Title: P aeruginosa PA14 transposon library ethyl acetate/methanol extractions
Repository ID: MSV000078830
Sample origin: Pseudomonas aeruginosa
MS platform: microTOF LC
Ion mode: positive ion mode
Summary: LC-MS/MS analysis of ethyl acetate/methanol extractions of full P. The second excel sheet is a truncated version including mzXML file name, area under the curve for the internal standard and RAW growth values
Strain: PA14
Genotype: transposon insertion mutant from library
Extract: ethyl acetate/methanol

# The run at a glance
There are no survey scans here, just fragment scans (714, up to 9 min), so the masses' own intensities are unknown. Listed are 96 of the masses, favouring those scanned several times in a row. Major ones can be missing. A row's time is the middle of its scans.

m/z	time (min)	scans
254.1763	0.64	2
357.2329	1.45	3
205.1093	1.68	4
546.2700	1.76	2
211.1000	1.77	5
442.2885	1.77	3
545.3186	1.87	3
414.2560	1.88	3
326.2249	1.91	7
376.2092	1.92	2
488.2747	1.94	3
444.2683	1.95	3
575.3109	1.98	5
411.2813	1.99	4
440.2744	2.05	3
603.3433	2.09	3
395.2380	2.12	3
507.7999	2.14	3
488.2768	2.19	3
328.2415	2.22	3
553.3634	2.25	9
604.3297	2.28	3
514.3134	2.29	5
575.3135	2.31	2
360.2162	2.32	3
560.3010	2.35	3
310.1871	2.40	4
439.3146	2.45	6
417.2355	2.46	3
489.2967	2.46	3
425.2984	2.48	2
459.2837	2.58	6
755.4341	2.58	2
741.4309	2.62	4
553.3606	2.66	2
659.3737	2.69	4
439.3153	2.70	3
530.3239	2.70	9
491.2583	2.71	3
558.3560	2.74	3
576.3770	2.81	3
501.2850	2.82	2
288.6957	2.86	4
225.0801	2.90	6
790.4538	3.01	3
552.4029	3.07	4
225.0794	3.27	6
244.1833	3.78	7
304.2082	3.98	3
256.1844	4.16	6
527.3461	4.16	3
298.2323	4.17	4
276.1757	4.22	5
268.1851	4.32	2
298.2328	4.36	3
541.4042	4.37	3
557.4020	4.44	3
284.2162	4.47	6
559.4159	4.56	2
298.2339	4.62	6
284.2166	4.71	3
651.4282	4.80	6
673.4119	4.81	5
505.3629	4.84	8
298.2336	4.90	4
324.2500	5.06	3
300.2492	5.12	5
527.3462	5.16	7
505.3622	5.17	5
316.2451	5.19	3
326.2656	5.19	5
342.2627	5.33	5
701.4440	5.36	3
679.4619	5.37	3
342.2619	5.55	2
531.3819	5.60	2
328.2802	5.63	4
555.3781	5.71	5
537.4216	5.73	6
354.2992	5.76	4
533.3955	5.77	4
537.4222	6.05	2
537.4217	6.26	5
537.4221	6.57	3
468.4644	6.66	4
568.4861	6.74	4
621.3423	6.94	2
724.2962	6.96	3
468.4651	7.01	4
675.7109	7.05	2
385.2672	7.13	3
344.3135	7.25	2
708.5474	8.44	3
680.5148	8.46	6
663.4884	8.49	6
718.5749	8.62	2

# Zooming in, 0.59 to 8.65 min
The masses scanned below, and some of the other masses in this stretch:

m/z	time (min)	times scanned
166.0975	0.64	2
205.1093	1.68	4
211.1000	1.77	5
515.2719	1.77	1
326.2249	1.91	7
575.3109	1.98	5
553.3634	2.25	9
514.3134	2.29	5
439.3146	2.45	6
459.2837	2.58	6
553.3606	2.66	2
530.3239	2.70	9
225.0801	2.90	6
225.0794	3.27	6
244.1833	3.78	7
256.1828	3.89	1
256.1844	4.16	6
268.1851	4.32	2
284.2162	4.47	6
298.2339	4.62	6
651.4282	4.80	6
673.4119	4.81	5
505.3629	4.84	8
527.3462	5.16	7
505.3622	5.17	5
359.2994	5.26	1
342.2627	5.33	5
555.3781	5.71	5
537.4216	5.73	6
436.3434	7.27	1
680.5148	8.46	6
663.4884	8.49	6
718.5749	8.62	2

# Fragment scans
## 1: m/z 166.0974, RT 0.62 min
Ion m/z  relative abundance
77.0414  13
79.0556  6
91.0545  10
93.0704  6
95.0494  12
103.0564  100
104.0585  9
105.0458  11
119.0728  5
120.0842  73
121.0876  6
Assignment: Tentative composition C8H12N3O+. This scan alone may not settle the call. Some main peaks are unassigned, so the spectrum may be mixed.

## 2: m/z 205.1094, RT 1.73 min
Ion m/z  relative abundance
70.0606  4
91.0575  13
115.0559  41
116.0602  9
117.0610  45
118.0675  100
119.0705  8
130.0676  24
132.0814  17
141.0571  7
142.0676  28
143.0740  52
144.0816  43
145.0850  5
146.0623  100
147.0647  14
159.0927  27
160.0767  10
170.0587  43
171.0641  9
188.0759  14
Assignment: Likely calcium adduct ion: CaC6H19N3O2+.

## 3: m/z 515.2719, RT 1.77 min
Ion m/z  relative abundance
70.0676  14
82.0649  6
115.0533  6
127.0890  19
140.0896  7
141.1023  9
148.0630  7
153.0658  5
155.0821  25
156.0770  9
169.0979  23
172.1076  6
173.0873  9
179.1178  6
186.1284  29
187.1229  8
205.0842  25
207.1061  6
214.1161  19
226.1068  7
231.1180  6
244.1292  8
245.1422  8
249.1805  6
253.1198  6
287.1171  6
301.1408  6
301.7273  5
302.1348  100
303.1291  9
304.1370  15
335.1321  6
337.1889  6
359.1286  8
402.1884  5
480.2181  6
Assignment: Tentative composition C27H39N4O4S+. This scan alone may not settle the call.
Peak formulas, by exact mass: 359.1286 = C20H23O4S+; 335.1321 = C18H23O4S+; 303.1291 = C15H19N4OS+; 302.1348 = C16H20N3OS+; 301.1408 = C18H21O4+; 249.1805 = C11H25N2O4+; 244.1292 = C10H18N3O4+; 226.1068 = C11H16NO4+; 214.1161 = C9H16N3O3+; 207.1061 = C9H19O3S+; 187.1229 = C12H15N2+; 186.1284 = C13H16N+; 179.1178 = C10H15N2O+; 172.1076 = C7H14N3O2+; 169.0979 = C8H13N2O2+; 156.0770 = C6H10N3O2+; 155.0821 = C7H11N2O2+; 153.0658 = C7H9N2O2+; 141.1023 = C7H13N2O+; 115.0533 = C9H7+; 82.0649 = C5H8N+
Ranked candidates for C27H38N4O4S [M+H]+: Cc1ncsc1-c1ccc(CNC(=O)C2CCCN2C(=O)C(NC(=O)OC(C)(C)C)C(C)(C)C)cc1: 24%; none of these: 76%

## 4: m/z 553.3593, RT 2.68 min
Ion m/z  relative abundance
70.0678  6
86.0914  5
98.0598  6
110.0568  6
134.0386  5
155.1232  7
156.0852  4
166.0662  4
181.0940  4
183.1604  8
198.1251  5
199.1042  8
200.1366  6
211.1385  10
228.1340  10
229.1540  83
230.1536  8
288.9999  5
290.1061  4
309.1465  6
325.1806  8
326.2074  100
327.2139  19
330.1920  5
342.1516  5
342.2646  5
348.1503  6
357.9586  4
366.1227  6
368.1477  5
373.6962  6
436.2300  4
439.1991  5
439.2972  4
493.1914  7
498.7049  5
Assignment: Tentative composition C28H49N4O7+.
Peak formulas, by exact mass: 439.2972 = C27H39N2O3+; 436.2300 = C23H34NO7+; 368.1477 = C16H22N3O7+; 342.2646 = C19H36NO4+; 342.1516 = C16H24NO7+; 330.1920 = C16H28NO6+; 326.2074 = C16H28N3O4+; 309.1465 = C15H21N2O5+; 230.1536 = C15H20NO+; 229.1540 = C11H21N2O3+; 228.1340 = C10H18N3O3+; 211.1385 = C6H19N4O4+; 199.1042 = C4H15N4O5+; 183.1604 = C9H19N4+; 181.0940 = C4H13N4O4+; 166.0662 = C12H8N+; 98.0598 = C5H8NO+
Ranked candidates for C28H48N4O7 [M+H]+: CCCCCC(NC(=O)C(C)C(C)O)C(=O)N1CCCC1C(=O)N1CCCC1C(=O)NC(CCCC)C(=O)O: 19%; none of these: 81%

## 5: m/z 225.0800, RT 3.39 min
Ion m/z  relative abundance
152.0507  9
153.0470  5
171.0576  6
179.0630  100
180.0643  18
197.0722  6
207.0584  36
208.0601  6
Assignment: Tentative composition C12H9N4O+. Some main peaks are unassigned, so the spectrum may be mixed.

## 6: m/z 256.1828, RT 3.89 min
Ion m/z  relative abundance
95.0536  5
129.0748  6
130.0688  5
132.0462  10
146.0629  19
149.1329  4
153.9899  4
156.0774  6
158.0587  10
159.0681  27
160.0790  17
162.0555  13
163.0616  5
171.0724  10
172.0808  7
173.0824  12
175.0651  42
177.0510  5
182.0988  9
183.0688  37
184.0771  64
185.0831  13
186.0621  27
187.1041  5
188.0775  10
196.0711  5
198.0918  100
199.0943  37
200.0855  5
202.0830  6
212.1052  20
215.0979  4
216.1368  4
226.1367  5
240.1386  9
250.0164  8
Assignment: Likely calcium adduct ion: CaC12H28N2O+.

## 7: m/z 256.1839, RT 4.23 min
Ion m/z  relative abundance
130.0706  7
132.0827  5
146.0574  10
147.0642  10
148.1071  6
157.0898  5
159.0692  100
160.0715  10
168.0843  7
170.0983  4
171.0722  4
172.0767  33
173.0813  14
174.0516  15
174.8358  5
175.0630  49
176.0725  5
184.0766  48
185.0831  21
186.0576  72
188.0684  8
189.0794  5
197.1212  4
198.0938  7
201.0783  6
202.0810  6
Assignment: Likely calcium adduct ion: CaC12H28N2O+. This scan alone may not settle the call.

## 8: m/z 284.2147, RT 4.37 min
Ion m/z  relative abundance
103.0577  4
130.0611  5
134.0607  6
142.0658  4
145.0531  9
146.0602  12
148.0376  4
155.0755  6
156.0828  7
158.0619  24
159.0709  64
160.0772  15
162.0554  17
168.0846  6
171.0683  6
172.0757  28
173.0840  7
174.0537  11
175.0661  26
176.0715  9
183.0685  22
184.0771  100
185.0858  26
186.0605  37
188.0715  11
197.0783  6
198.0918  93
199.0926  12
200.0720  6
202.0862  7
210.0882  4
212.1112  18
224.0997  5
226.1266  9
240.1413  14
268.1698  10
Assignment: Likely calcium adduct ion: CaC14H32N2O+.

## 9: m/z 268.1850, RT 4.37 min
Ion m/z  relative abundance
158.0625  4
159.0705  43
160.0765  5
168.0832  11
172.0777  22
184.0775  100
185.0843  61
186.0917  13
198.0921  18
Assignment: Likely calcium adduct ion: CaC13H28N2O+.

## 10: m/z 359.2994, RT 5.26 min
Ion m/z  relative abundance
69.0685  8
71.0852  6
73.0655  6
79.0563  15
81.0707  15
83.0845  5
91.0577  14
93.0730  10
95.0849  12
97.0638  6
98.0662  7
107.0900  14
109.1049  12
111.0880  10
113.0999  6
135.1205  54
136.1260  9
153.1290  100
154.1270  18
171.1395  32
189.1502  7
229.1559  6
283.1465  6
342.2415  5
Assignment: Tentative composition C24H39O2+.
Peak formulas, by exact mass: 171.1395 = C10H19O2+; 153.1290 = C10H17O+; 97.0638 = C6H9O+; 95.0849 = C7H11+; 83.0845 = C6H11+; 81.0707 = C6H9+; 73.0655 = C4H9O+; 71.0852 = C5H11+; 69.0685 = C5H9+

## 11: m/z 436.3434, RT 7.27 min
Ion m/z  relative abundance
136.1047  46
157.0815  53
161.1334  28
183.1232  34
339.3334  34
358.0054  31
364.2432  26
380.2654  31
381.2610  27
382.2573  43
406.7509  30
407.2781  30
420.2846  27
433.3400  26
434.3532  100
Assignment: Tentative composition C26H46NO4+. This ion alone may not settle the call.

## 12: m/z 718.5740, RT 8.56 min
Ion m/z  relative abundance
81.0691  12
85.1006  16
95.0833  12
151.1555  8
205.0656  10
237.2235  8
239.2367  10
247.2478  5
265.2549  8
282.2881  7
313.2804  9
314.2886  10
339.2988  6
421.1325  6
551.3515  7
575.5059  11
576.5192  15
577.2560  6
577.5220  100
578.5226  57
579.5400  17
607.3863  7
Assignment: Tentative composition C40H81NO7P+. This scan alone may not settle the call.
Peak formulas, by exact mass: 579.5400 = C37H71O4+; 578.5226 = C33H73NO4P+; 577.5220 = C37H69O4+; 575.5059 = C37H67O4+; 265.2549 = C18H33O+; 239.2367 = C16H31O+; 237.2235 = C16H29O+; 85.1006 = C6H13+; 81.0691 = C6H9+

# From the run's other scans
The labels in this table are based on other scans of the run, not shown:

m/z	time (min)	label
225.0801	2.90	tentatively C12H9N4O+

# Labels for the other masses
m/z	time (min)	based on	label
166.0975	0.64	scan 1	tentatively C8H12N3O+ (the spectrum may be mixed)
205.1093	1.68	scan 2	probably a calcium adduct ion
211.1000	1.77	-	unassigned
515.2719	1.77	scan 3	tentatively C27H39N4O4S+
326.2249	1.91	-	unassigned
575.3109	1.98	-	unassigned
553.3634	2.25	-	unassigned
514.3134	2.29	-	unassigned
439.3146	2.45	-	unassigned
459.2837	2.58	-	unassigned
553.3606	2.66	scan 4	tentatively C28H49N4O7+
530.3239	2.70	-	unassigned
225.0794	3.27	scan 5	tentatively C12H9N4O+ (the spectrum may be mixed)
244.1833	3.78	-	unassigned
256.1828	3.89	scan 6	probably a calcium adduct ion
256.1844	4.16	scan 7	probably a calcium adduct ion
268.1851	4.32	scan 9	probably a calcium adduct ion
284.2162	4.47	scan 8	probably a calcium adduct ion
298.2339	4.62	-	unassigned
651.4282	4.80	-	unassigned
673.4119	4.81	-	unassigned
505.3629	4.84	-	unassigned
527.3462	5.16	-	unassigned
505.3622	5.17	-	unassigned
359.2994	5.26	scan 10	tentatively C24H39O2+
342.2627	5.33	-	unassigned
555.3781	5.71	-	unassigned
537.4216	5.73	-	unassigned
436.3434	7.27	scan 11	tentatively C26H46NO4+
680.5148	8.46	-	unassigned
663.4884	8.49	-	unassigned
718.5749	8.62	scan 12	tentatively C40H81NO7P+